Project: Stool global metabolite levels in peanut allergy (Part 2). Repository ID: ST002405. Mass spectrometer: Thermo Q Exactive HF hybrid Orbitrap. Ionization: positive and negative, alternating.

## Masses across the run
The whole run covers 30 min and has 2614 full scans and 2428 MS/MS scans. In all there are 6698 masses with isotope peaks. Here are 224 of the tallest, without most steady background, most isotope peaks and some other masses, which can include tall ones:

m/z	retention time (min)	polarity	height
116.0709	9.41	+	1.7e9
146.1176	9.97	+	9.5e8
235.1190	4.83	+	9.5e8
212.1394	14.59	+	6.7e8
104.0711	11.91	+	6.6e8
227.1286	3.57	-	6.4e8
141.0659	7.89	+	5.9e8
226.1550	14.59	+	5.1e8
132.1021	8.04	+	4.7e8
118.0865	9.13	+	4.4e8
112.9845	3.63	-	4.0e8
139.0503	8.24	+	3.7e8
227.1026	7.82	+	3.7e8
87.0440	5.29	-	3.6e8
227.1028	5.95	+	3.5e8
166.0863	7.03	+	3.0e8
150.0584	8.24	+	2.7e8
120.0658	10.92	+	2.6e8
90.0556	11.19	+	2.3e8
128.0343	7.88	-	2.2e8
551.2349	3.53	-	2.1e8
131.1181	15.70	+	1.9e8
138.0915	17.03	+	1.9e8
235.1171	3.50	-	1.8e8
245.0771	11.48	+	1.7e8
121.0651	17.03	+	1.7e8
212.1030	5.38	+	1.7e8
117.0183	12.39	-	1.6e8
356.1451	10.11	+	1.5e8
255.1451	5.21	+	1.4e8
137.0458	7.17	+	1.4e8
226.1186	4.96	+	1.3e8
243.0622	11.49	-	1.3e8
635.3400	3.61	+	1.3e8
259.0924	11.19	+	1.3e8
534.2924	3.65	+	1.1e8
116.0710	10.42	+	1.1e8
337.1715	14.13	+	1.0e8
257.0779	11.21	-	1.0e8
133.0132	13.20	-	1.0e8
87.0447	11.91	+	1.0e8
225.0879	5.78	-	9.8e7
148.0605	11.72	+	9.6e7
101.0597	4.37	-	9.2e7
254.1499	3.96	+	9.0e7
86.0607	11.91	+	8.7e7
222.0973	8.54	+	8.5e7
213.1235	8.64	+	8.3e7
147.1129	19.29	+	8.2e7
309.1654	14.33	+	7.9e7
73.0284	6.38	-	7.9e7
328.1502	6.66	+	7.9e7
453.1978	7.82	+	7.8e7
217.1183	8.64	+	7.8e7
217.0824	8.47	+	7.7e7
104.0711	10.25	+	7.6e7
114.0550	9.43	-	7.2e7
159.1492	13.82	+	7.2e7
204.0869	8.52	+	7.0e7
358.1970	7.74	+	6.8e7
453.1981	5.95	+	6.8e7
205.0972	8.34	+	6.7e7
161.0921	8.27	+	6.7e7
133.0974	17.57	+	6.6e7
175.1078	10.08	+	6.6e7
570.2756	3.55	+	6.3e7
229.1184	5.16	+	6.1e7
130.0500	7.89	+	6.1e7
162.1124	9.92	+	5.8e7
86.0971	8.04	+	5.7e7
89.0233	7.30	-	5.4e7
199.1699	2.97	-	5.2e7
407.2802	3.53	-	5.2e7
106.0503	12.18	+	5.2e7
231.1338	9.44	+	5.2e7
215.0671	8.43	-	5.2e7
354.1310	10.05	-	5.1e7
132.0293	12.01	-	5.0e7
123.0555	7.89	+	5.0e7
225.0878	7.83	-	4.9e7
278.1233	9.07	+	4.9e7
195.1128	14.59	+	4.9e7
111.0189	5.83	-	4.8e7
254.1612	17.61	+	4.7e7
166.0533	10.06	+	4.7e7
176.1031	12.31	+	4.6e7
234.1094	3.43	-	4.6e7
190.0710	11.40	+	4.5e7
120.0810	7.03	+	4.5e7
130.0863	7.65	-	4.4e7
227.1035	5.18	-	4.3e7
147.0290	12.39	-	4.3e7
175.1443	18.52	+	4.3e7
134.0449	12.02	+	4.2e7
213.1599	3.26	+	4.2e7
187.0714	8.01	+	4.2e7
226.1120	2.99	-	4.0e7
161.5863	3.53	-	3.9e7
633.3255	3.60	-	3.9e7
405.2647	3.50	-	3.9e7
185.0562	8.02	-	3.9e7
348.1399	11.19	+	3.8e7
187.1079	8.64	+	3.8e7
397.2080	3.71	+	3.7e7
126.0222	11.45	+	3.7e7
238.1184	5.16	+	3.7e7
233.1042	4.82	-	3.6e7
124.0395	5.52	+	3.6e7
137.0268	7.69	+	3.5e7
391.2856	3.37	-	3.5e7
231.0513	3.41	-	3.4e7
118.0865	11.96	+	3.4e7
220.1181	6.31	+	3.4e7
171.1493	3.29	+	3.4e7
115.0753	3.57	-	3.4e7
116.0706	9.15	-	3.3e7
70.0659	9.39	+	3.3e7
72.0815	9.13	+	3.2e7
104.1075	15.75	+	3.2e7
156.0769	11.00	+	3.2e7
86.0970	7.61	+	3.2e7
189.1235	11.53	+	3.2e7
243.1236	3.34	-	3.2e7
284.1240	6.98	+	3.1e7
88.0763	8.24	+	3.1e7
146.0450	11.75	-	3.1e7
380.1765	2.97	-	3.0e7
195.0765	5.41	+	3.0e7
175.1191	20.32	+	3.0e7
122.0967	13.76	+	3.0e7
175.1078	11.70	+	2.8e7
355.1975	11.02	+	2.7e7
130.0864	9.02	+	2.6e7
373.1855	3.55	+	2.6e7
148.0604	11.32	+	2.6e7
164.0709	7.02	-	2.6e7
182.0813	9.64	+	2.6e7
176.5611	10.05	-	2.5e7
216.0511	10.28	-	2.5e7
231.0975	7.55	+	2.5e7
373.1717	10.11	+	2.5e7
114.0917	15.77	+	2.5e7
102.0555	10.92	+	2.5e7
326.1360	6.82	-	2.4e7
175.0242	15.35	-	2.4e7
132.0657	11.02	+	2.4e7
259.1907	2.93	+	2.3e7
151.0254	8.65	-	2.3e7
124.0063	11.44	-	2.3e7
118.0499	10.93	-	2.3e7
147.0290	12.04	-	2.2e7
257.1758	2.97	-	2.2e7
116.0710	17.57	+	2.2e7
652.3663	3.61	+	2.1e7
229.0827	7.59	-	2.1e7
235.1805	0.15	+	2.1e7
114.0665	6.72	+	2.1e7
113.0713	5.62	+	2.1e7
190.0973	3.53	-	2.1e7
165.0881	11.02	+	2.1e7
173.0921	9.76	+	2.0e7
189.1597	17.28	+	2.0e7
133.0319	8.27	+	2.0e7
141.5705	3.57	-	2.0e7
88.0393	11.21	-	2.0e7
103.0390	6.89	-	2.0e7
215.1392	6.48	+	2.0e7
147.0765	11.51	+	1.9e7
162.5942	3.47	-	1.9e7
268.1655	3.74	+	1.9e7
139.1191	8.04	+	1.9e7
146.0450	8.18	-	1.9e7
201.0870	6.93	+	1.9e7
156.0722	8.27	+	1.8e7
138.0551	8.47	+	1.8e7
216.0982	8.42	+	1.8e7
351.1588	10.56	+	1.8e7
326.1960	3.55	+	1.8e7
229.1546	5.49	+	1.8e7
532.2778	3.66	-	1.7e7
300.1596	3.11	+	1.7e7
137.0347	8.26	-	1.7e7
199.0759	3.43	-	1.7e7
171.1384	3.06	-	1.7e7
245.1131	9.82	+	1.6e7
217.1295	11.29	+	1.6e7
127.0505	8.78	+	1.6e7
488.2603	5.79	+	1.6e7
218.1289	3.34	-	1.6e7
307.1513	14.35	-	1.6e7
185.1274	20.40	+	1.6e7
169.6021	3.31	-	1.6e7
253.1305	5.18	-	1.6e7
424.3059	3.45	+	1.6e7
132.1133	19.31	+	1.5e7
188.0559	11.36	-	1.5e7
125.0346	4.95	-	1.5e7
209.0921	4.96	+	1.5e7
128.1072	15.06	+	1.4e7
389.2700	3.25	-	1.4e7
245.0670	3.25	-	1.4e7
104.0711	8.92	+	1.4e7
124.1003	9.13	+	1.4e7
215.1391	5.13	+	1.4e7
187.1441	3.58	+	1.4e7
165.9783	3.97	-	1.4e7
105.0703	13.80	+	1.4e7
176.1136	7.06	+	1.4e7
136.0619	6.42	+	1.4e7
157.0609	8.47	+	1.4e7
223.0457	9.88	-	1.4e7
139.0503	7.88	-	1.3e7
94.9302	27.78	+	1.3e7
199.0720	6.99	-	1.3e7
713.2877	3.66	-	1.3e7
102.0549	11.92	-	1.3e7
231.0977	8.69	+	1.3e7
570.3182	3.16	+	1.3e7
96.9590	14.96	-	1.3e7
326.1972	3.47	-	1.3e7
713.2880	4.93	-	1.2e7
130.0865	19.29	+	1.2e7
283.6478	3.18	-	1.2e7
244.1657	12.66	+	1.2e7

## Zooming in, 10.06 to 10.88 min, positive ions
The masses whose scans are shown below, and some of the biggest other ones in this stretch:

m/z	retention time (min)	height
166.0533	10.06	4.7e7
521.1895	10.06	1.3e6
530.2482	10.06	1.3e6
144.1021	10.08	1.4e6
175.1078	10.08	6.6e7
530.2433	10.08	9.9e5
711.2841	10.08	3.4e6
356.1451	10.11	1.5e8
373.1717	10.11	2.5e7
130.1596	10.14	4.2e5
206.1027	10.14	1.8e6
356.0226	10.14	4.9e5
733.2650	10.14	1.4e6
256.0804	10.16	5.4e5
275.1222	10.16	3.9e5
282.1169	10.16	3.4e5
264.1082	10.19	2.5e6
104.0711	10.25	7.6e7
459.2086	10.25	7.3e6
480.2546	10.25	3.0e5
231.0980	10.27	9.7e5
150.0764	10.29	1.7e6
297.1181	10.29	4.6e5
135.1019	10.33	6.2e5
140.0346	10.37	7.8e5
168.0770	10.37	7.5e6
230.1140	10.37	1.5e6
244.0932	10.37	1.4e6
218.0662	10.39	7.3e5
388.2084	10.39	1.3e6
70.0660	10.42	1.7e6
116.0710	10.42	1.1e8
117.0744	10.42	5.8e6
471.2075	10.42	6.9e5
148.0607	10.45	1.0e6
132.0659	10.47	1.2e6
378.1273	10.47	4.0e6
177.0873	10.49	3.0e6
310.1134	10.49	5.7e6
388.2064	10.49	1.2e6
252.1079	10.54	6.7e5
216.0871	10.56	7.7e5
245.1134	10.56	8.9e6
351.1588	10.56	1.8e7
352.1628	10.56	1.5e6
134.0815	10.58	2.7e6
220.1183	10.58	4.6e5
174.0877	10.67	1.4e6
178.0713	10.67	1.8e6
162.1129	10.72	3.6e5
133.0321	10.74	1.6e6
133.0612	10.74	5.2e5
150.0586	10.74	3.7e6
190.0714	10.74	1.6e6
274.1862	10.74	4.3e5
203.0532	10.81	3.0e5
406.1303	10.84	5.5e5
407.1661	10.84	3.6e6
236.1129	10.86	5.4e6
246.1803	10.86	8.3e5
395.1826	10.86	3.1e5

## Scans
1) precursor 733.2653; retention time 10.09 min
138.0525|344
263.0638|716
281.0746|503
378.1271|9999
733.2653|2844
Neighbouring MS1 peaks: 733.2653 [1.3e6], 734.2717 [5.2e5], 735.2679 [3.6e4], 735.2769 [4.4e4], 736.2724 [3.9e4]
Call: Ion formula probably C30H42N6NaO14+. This ion alone may not settle the call. (p = 0.75).
Assigned peaks: m/z 281.0746 C10H14N2NaO6+; m/z 733.2653 C30H42N6NaO14+ (precursor)

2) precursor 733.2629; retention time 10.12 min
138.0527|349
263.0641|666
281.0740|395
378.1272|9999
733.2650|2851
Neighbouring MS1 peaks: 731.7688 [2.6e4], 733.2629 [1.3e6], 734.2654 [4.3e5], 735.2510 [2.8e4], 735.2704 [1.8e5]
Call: Ion formula probably C30H42N6NaO14+. This ion alone may not settle the call. (p = 0.52).
Assigned peaks: m/z 263.0641 C10H12N2NaO5+; m/z 733.2650 C30H42N6NaO14+ (precursor)

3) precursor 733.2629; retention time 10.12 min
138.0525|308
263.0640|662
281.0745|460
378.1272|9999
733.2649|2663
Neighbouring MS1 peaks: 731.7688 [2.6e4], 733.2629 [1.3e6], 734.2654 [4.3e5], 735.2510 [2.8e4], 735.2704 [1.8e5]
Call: Ranked ion formulas (unconfirmed): C29H46N2NaO18+ 0.10. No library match.

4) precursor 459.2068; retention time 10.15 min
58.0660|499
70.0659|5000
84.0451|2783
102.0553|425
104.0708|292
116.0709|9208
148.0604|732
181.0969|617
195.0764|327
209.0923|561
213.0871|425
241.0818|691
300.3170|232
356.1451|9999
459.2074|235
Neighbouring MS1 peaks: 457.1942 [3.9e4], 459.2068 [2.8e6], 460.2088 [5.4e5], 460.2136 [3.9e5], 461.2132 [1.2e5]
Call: Fragments with one fitting formula: 116.0709 C5H10NO2+, 84.0451 C4H6NO+, 70.0659 C4H8N+. Possible markers: 84.0451 (glutamate or glutamine fragment), 70.0659 (proline immonium). Formula: undetermined. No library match.

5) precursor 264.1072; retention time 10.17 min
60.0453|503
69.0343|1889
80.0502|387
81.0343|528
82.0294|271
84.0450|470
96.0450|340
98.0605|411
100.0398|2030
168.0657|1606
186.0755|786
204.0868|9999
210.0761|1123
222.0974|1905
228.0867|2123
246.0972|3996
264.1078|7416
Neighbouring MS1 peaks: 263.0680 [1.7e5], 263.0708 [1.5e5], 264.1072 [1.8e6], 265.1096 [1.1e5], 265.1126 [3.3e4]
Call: Ion formula C10H18NO7+; adduct and structure open. (p = 0.98).
Assigned peaks: m/z 60.0453 C2H6NO+; m/z 69.0343 C4H5O+; m/z 81.0343 C5H5O+; m/z 84.0450 C4H6NO+; m/z 98.0605 C5H8NO+; m/z 100.0398 C4H6NO2+; m/z 168.0657 C8H10NO3+; m/z 186.0755 C8H12NO4+ (loss of C2H6O3); m/z 204.0868 C8H14NO5+ (loss of C2H4O2); m/z 210.0761 C10H12NO4+ (loss of 3 H2O); m/z 222.0974 C8H16NO6+ (loss of C2H2O); m/z 228.0867 C10H14NO5+ (loss of 2 H2O); m/z 246.0972 C10H16NO6+ (loss of H2O); m/z 264.1078 C10H18NO7+ (precursor)

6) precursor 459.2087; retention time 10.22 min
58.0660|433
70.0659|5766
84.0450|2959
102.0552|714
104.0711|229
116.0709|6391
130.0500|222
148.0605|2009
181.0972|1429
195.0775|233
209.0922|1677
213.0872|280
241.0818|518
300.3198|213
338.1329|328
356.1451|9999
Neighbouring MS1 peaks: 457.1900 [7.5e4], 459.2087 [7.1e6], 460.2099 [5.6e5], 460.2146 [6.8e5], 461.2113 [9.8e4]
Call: Ranked ion formulas (unconfirmed): C19H31N4O9+ 0.53. The first would be C19H30N4O9 as [M+H]+. If C19H31N4O9+: assigned product ions: 356.1451 C15H22N3O7+, 241.0818 C10H13N2O5+, 209.0922 C10H13N2O3+, 181.0972 C9H13N2O2+, 148.0605 C5H10NO4+, 116.0709 C5H10NO2+, 102.0552 C4H8NO2+, 84.0450 C4H6NO+, 70.0659 C4H8N+, 58.0660 C3H8N+. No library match.

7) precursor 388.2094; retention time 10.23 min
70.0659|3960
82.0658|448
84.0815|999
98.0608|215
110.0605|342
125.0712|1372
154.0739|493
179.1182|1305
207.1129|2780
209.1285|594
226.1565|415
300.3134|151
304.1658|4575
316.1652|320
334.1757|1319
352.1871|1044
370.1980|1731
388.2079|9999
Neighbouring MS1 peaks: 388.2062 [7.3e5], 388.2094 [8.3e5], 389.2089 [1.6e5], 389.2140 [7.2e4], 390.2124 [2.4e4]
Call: C17H30N3O7+; most likely C17H29N3O7 as [M+H]+. No structure assigned. (p = 0.86). Likely class: Carboxylic acids and derivatives.
Structure candidates for C17H29N3O7 [M+H]+, most likely first: O=C(CNCCCCC1NC(=O)C2CCCN2C1=O)C(O)C(O)C(O)CO (in silico) 0.20; not listed 0.80
Assigned peaks: m/z 70.0659 C4H8N+; m/z 82.0658 C5H8N+; m/z 84.0815 C5H10N+; m/z 98.0608 C5H8NO+; m/z 110.0605 C6H8NO+; m/z 125.0712 C6H9N2O+; m/z 154.0739 C7H10N2O2+•; m/z 179.1182 C10H15N2O+; m/z 207.1129 C11H15N2O2+; m/z 209.1285 C11H17N2O2+; m/z 304.1658 C16H22N3O3+; m/z 316.1652 C17H22N3O3+; m/z 334.1757 C17H24N3O4+ (loss of 3 H2O); m/z 352.1871 C17H26N3O5+ (loss of 2 H2O); m/z 370.1980 C17H28N3O6+ (loss of H2O); m/z 388.2079 C17H30N3O7+ (precursor)

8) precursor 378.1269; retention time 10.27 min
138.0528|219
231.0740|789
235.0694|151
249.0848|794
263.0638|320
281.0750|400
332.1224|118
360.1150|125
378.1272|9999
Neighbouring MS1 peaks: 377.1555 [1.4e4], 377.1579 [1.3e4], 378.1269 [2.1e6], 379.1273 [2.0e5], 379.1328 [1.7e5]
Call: C15H21N3NaO7+; most likely C15H21N3O7 as [M+Na]+. No structure assigned. (p = 0.92). Likely class: Carboxylic acids and derivatives.
Structure candidates for C15H21N3O7 [M+Na]+, most likely first: O=C(O)CCC(NC(=O)CCC1NC(=O)C2CCCN2C1=O)C(=O)O (in silico) 0.07; O=C(O)CCC(NC(=O)C1CCCN1C(=O)C1CCC(=O)N1)C(=O)O (in silico) 0.04; not listed 0.89
Assigned peaks: m/z 138.0528 C5H9NNaO2+; m/z 231.0740 C10H12N2NaO3+; m/z 235.0694 C9H12N2NaO4+; m/z 249.0848 C10H14N2NaO4+; m/z 263.0638 C10H12N2NaO5+; m/z 281.0750 C10H14N2NaO6+ (loss of C5H7NO); m/z 332.1224 C14H19N3NaO5+ (loss of CH2O2); m/z 378.1272 C15H21N3NaO7+ (precursor)

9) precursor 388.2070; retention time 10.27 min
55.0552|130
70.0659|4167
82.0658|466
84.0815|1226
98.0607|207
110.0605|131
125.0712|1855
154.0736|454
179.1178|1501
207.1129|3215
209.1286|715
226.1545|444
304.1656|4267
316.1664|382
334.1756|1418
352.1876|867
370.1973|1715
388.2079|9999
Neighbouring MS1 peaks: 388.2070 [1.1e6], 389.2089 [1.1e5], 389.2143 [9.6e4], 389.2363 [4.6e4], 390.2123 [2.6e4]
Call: C17H30N3O7+; most likely C17H29N3O7 as [M+H]+. No structure assigned. (p = 0.87).
Structure candidates for C17H29N3O7 [M+H]+, most likely first: O=C(CNCCCCC1NC(=O)C2CCCN2C1=O)C(O)C(O)C(O)CO (in silico) 0.20; not listed 0.80
Assigned peaks: m/z 70.0659 C4H8N+; m/z 82.0658 C5H8N+; m/z 84.0815 C5H10N+; m/z 98.0607 C5H8NO+; m/z 125.0712 C6H9N2O+; m/z 154.0736 C7H10N2O2+•; m/z 179.1178 C10H15N2O+; m/z 207.1129 C11H15N2O2+; m/z 209.1286 C11H17N2O2+; m/z 226.1545 C11H20N3O2+; m/z 304.1656 C16H22N3O3+; m/z 316.1664 C17H22N3O3+; m/z 334.1756 C17H24N3O4+ (loss of 3 H2O); m/z 352.1876 C17H26N3O5+ (loss of 2 H2O); m/z 370.1973 C17H28N3O6+ (loss of H2O); m/z 388.2079 C17H30N3O7+ (precursor)

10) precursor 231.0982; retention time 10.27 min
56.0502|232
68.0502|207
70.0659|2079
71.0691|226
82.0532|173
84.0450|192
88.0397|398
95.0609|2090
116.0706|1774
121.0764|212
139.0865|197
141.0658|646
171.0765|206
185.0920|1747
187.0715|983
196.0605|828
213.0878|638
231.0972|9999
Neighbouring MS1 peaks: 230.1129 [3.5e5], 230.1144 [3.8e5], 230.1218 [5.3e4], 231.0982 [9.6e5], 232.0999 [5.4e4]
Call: Ion formula probably C9H15N2O5+. (p = 0.67).
Assigned peaks: m/z 56.0502 C3H6N+; m/z 68.0502 C4H6N+; m/z 70.0659 C4H8N+; m/z 84.0450 C4H6NO+; m/z 88.0397 C3H6NO2+; m/z 95.0609 C5H7N2+; m/z 116.0706 C5H10NO2+; m/z 121.0764 C7H9N2+; m/z 139.0865 C7H11N2O+ (loss of C2H4O4); m/z 141.0658 C6H9N2O2+ (loss of C3H6O3); m/z 171.0765 C7H11N2O3+ (loss of C2H4O2); m/z 185.0920 C8H13N2O3+ (loss of CH2O2); m/z 187.0715 C7H11N2O4+ (loss of C2H4O); m/z 196.0605 C9H10NO4+ (loss of H2O + NH3); m/z 213.0878 C9H13N2O4+ (loss of H2O); m/z 231.0972 C9H15N2O5+ (precursor)

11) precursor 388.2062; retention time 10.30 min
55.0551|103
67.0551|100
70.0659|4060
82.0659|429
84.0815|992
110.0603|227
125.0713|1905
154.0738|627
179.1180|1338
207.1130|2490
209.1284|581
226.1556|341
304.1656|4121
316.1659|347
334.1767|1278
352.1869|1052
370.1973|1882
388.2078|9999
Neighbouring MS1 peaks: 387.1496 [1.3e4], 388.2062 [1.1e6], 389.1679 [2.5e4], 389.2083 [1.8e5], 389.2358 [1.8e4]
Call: C17H30N3O7+; most likely C17H29N3O7 as [M+H]+. No structure assigned. (p = 0.87).
Structure candidates for C17H29N3O7 [M+H]+, most likely first: O=C(CNCCCCC1NC(=O)C2CCCN2C1=O)C(O)C(O)C(O)CO (in silico) 0.20; not listed 0.80
Assigned peaks: m/z 70.0659 C4H8N+; m/z 82.0659 C5H8N+; m/z 84.0815 C5H10N+; m/z 110.0603 C6H8NO+; m/z 125.0713 C6H9N2O+; m/z 154.0738 C7H10N2O2+•; m/z 179.1180 C10H15N2O+; m/z 207.1130 C11H15N2O2+; m/z 209.1284 C11H17N2O2+; m/z 226.1556 C11H20N3O2+; m/z 304.1656 C16H22N3O3+; m/z 316.1659 C17H22N3O3+; m/z 334.1767 C17H24N3O4+ (loss of 3 H2O); m/z 352.1869 C17H26N3O5+ (loss of 2 H2O); m/z 370.1973 C17H28N3O6+ (loss of H2O); m/z 388.2078 C17H30N3O7+ (precursor)

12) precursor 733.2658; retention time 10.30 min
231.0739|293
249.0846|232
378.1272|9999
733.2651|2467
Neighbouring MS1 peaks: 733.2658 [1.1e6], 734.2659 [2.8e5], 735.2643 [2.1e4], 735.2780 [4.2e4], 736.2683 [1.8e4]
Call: C30H42N6NaO14+; most likely C15H21N3O7 as [2M+Na]+. No structure assigned. This ion alone may not settle the call. (p = 0.75)

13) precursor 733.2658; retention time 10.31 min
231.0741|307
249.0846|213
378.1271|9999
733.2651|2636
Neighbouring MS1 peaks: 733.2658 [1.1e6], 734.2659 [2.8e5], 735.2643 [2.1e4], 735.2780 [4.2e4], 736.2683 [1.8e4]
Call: C30H42N6NaO14+; most likely C15H21N3O7 as [2M+Na]+. No structure assigned. This ion alone may not settle the call. (p = 0.78)

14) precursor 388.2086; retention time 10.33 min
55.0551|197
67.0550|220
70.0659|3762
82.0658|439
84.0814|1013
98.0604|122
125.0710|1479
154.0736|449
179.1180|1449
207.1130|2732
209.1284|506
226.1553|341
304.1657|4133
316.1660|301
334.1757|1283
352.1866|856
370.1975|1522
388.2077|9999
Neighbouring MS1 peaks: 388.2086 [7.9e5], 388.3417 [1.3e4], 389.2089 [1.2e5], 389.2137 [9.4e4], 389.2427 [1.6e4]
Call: C17H30N3O7+; most likely C17H29N3O7 as [M+H]+. No structure assigned. (p = 0.87). Likely class: Carboxylic acids and derivatives.
Structure candidates for C17H29N3O7 [M+H]+, most likely first: O=C(CNCCCCC1NC(=O)C2CCCN2C1=O)C(O)C(O)C(O)CO (in silico) 0.20; not listed 0.80
Assigned peaks: m/z 55.0551 C4H7+; m/z 67.0550 C5H7+; m/z 70.0659 C4H8N+; m/z 82.0658 C5H8N+; m/z 84.0814 C5H10N+; m/z 125.0710 C6H9N2O+; m/z 154.0736 C7H10N2O2+•; m/z 179.1180 C10H15N2O+; m/z 207.1130 C11H15N2O2+; m/z 209.1284 C11H17N2O2+; m/z 226.1553 C11H20N3O2+; m/z 304.1657 C16H22N3O3+; m/z 316.1660 C17H22N3O3+; m/z 334.1757 C17H24N3O4+ (loss of 3 H2O); m/z 352.1866 C17H26N3O5+ (loss of 2 H2O); m/z 370.1975 C17H28N3O6+ (loss of H2O); m/z 388.2077 C17H30N3O7+ (precursor)

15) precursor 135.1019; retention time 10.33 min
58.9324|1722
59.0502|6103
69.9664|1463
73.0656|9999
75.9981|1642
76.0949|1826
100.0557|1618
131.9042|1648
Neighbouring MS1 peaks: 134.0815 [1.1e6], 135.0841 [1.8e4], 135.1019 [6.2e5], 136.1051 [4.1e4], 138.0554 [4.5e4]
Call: C6H15O3+; most likely C6H14O3 as [M+H]+. No structure assigned.

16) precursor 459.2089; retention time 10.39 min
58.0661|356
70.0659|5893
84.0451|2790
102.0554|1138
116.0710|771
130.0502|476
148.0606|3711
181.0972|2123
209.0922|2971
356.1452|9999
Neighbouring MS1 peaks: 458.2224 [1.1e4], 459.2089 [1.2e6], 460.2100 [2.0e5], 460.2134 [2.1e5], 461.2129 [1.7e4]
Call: Ranked ion formulas (unconfirmed): C19H31N4O9+ 0.55. The first would be C19H30N4O9 as [M+H]+. If C19H31N4O9+: peaks explained: 356.1452 C15H22N3O7+, 209.0922 C10H13N2O3+, 181.0972 C9H13N2O2+, 148.0606 C5H10NO4+, 130.0502 C5H8NO3+, 116.0710 C5H10NO2+, 102.0554 C4H8NO2+, 84.0451 C4H6NO+, 70.0659 C4H8N+. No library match.

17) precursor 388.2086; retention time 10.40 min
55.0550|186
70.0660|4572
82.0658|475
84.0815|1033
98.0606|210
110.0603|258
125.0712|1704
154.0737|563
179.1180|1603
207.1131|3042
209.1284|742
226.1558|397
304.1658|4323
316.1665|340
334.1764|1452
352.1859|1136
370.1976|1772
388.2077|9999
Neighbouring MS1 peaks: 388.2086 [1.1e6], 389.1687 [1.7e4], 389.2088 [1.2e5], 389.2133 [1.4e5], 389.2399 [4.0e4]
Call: C17H30N3O7+; most likely C17H29N3O7 as [M+H]+. No structure assigned. (p = 0.87).
Structure candidates for C17H29N3O7 [M+H]+, most likely first: O=C(CNCCCCC1NC(=O)C2CCCN2C1=O)C(O)C(O)C(O)CO (in silico) 0.20; not listed 0.80
Assigned peaks: m/z 55.0550 C4H7+; m/z 70.0660 C4H8N+; m/z 82.0658 C5H8N+; m/z 84.0815 C5H10N+; m/z 98.0606 C5H8NO+; m/z 110.0603 C6H8NO+; m/z 125.0712 C6H9N2O+; m/z 154.0737 C7H10N2O2+•; m/z 179.1180 C10H15N2O+; m/z 207.1131 C11H15N2O2+; m/z 209.1284 C11H17N2O2+; m/z 226.1558 C11H20N3O2+; m/z 304.1658 C16H22N3O3+; m/z 316.1665 C17H22N3O3+; m/z 334.1764 C17H24N3O4+ (loss of 3 H2O); m/z 352.1859 C17H26N3O5+ (loss of 2 H2O); m/z 370.1976 C17H28N3O6+ (loss of H2O); m/z 388.2077 C17H30N3O7+ (precursor)

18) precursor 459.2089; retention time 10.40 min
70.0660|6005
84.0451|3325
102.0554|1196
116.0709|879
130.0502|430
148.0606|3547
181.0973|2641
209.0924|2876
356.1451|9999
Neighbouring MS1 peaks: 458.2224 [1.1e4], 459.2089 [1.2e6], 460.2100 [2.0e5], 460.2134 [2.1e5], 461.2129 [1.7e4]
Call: Fragments with one fitting formula: 116.0709 C5H10NO2+, 102.0554 C4H8NO2+, 84.0451 C4H6NO+. Possible markers: 84.0451 (glutamate or glutamine fragment). Formula: undetermined. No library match.

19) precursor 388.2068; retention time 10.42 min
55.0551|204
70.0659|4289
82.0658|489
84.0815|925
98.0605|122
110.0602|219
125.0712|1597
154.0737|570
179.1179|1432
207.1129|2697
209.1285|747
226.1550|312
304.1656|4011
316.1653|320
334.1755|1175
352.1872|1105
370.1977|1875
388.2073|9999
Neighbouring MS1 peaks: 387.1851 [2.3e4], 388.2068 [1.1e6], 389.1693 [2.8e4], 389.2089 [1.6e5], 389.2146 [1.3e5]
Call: C17H30N3O7+; most likely C17H29N3O7 as [M+H]+. No structure assigned. (p = 0.87).
Structure candidates for C17H29N3O7 [M+H]+, most likely first: O=C(CNCCCCC1NC(=O)C2CCCN2C1=O)C(O)C(O)C(O)CO (in silico) 0.20; not listed 0.80
Assigned peaks: m/z 55.0551 C4H7+; m/z 70.0659 C4H8N+; m/z 82.0658 C5H8N+; m/z 84.0815 C5H10N+; m/z 110.0602 C6H8NO+; m/z 125.0712 C6H9N2O+; m/z 154.0737 C7H10N2O2+•; m/z 179.1179 C10H15N2O+; m/z 207.1129 C11H15N2O2+; m/z 209.1285 C11H17N2O2+; m/z 226.1550 C11H20N3O2+; m/z 304.1656 C16H22N3O3+; m/z 316.1653 C17H22N3O3+; m/z 334.1755 C17H24N3O4+ (loss of 3 H2O); m/z 352.1872 C17H26N3O5+ (loss of 2 H2O); m/z 370.1977 C17H28N3O6+ (loss of H2O); m/z 388.2073 C17H30N3O7+ (precursor)

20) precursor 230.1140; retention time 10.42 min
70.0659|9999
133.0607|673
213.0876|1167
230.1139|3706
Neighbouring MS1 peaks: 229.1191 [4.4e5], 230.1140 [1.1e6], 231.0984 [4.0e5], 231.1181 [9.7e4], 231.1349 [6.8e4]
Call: [M+H]+ of C9H15N3O4; a weak lead is prolylasparagine, NC(=O)CC(NC(=O)C1CCCN1)C(=O)O or something close to it. (p = 0.69).
Assigned peaks: m/z 70.0659 C4H8N+; m/z 133.0607 C4H9N2O3+ (loss of C5H7NO); m/z 213.0876 C9H13N2O4+ (loss of NH3); m/z 230.1139 C9H16N3O4+ (precursor)

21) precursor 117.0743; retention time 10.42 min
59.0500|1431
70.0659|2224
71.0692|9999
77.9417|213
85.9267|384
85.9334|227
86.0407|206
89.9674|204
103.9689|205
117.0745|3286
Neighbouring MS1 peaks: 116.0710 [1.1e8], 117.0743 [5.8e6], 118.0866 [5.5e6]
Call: Mass differences fit CH2O2 to 71.0692. Formula: undetermined. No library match.

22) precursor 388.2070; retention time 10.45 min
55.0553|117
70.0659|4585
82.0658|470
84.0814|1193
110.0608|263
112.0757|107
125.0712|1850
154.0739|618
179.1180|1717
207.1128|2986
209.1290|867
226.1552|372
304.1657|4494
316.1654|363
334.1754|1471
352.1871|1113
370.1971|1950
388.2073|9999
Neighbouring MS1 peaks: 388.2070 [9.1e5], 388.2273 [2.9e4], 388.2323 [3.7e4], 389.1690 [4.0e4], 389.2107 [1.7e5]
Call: C17H30N3O7+; most likely C17H29N3O7 as [M+H]+. No structure assigned. (p = 0.87). Likely class: Carboxylic acids and derivatives.
Structure candidates for C17H29N3O7 [M+H]+, most likely first: O=C(CNCCCCC1NC(=O)C2CCCN2C1=O)C(O)C(O)C(O)CO (in silico) 0.20; not listed 0.80
Assigned peaks: m/z 70.0659 C4H8N+; m/z 82.0658 C5H8N+; m/z 84.0814 C5H10N+; m/z 110.0608 C6H8NO+; m/z 125.0712 C6H9N2O+; m/z 154.0739 C7H10N2O2+•; m/z 179.1180 C10H15N2O+; m/z 207.1128 C11H15N2O2+; m/z 209.1290 C11H17N2O2+; m/z 226.1552 C11H20N3O2+; m/z 304.1657 C16H22N3O3+; m/z 316.1654 C17H22N3O3+; m/z 334.1754 C17H24N3O4+ (loss of 3 H2O); m/z 352.1871 C17H26N3O5+ (loss of 2 H2O); m/z 370.1971 C17H28N3O6+ (loss of H2O); m/z 388.2073 C17H30N3O7+ (precursor)

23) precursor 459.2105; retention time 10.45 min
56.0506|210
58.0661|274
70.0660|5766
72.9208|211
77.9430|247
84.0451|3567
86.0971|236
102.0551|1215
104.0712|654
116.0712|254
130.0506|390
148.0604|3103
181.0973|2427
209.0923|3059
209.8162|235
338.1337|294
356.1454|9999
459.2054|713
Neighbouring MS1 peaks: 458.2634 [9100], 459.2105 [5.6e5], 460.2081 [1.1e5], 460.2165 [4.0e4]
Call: Fragments with one fitting formula: 104.0712 C4H10NO2+, 102.0551 C4H8NO2+, 84.0451 C4H6NO+. Possible markers: 84.0451 (glutamate or glutamine fragment). Formula: undetermined. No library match.

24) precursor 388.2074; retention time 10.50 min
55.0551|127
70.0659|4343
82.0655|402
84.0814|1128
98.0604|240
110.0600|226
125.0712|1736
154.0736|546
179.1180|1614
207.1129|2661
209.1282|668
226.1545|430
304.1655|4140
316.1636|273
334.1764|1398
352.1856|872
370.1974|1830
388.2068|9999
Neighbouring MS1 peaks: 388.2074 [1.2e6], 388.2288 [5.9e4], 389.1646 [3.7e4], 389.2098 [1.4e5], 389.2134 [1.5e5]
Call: C17H30N3O7+; most likely C17H29N3O7 as [M+H]+. No structure assigned. (p = 0.86).
Structure candidates for C17H29N3O7 [M+H]+, most likely first: O=C(CNCCCCC1NC(=O)C2CCCN2C1=O)C(O)C(O)C(O)CO (in silico) 0.20; not listed 0.80
Assigned peaks: m/z 70.0659 C4H8N+; m/z 82.0655 C5H8N+; m/z 84.0814 C5H10N+; m/z 98.0604 C5H8NO+; m/z 110.0600 C6H8NO+; m/z 125.0712 C6H9N2O+; m/z 154.0736 C7H10N2O2+•; m/z 179.1180 C10H15N2O+; m/z 207.1129 C11H15N2O2+; m/z 209.1282 C11H17N2O2+; m/z 226.1545 C11H20N3O2+; m/z 304.1655 C16H22N3O3+; m/z 334.1764 C17H24N3O4+ (loss of 3 H2O); m/z 370.1974 C17H28N3O6+ (loss of H2O); m/z 388.2068 C17H30N3O7+ (precursor)

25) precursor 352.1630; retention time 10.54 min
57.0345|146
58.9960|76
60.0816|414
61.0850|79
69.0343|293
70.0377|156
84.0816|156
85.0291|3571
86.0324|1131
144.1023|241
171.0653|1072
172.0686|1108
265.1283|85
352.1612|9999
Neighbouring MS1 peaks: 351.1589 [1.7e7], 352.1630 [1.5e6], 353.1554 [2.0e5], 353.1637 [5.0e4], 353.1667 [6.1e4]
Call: Fragments with one fitting formula: 144.1023 C7H14NO2+, 85.0291 C4H5O2+, 69.0343 C4H5O+, 60.0816 C3H10N+. Possible markers: 85.0291 (the acylcarnitine marker). Formula: undetermined. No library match.

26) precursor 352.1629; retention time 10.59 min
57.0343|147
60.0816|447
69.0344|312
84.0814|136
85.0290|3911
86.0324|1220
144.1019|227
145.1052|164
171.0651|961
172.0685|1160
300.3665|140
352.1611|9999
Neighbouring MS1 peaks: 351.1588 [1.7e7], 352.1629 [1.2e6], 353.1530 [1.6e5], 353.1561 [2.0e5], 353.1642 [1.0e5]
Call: Fragments with one fitting formula: 144.1019 C7H14NO2+, 85.0290 C4H5O2+. Possible markers: 85.0290 (the acylcarnitine marker). Formula: undetermined. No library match.

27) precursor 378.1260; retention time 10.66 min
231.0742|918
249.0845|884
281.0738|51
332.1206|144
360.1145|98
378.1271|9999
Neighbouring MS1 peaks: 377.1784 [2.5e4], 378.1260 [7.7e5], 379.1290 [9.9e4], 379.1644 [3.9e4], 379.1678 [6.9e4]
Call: C15H21N3NaO7+; most likely C15H21N3O7 as [M+Na]+. No structure assigned. (p = 0.96).
Structure candidates for C15H21N3O7 [M+Na]+, most likely first: O=C(O)CCC(NC(=O)CCC1NC(=O)C2CCCN2C1=O)C(=O)O (in silico) 0.07; O=C(O)CCC(NC(=O)C1CCCN1C(=O)C1CCC(=O)N1)C(=O)O (in silico) 0.04; not listed 0.89
Assigned peaks: m/z 231.0742 C10H12N2NaO3+; m/z 249.0845 C10H14N2NaO4+; m/z 281.0738 C10H14N2NaO6+ (loss of C5H7NO); m/z 378.1271 C15H21N3NaO7+ (precursor)

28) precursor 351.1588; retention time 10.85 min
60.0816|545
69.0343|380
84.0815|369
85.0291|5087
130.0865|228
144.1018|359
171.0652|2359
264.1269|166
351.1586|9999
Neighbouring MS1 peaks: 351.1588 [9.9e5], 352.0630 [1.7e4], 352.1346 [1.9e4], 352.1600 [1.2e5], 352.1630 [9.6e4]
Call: Ion formula probably C14H27N2O6S+. (p = 0.63).
Structure candidates for C14H26N2O6S [M+H]+, most likely first: CC(CC(=O)OC(CC(=O)[O-])C[N+](C)(C)C)SCC(N)C(=O)O (in silico) 0.12; not listed 0.88
Assigned peaks: m/z 60.0816 C3H10N+; m/z 69.0343 C4H5O+; m/z 84.0815 C5H10N+; m/z 85.0291 C4H5O2+; m/z 130.0865 C6H12NO2+; m/z 144.1018 C7H14NO2+; m/z 171.0652 C8H11O4+; m/z 351.1586 C14H27N2O6S+ (precursor)

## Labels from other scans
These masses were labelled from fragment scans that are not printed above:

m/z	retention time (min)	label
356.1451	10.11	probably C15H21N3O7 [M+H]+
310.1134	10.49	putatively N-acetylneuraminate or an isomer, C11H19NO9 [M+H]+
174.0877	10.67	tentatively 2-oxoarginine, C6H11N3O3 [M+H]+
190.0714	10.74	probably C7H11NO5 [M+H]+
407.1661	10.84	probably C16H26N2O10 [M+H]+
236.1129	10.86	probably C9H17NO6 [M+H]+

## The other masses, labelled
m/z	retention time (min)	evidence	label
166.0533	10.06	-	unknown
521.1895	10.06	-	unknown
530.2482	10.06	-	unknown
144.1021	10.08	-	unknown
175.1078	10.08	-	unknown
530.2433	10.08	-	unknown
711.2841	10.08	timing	probably [2M+H]+ of the molecule that gives 356.1451 (C15H21N3O7)
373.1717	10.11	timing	probably [M+NH4]+ of the molecule that gives 356.1451 (C15H21N3O7)
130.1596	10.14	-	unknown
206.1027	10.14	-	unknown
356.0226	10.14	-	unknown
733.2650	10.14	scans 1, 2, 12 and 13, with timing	probably [2M+Na]+ of the molecule that gives 356.1451 (C15H21N3O7)
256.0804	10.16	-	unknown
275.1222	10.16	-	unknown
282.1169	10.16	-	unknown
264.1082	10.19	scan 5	C10H18NO7+
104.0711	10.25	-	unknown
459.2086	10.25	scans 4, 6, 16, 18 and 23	unknown
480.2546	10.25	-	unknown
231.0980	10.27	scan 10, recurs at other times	tentatively C9H15N2O5+ (perhaps background, or a peak's tail)
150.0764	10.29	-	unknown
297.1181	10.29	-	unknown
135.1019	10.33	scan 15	probably C6H14O3 [M+H]+
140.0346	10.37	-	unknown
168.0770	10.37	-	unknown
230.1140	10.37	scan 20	tentatively prolylasparagine or an isomer, C9H15N3O4 [M+H]+
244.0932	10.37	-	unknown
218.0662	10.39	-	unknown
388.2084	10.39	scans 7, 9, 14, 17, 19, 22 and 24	probably C17H29N3O7 [M+H]+
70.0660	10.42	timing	probably an in-source fragment of the molecule that gives 230.1140 (tentatively prolylasparagine or an isomer)
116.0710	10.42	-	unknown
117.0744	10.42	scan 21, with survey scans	probably an isotope peak of 116.0710
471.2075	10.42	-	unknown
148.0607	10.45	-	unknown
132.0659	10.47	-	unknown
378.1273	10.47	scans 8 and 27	probably C15H21N3O7 [M+Na]+
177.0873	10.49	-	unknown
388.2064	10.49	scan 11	probably C17H29N3O7 [M+H]+
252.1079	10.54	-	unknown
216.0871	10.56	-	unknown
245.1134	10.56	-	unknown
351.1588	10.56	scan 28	tentatively C14H27N2O6S+
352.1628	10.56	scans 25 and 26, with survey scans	probably an isotope peak of 351.1588
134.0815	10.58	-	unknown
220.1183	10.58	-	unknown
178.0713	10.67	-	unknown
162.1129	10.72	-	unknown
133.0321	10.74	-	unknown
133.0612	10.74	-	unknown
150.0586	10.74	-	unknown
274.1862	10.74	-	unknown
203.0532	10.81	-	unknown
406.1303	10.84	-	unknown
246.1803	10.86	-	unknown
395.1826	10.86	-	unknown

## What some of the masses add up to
- At 10.11 min, 4 masses probably come from one molecule, C15H21N3O7: 356.1451 [M+H]+, 373.1717 [M+NH4]+, 711.2841 [2M+H]+ and 733.2650 [2M+Na]+.
- At 10.37 min, 2 masses probably come from one molecule, tentatively prolylasparagine or an isomer (C9H15N3O4): 230.1140 [M+H]+ and 70.0660 fragment.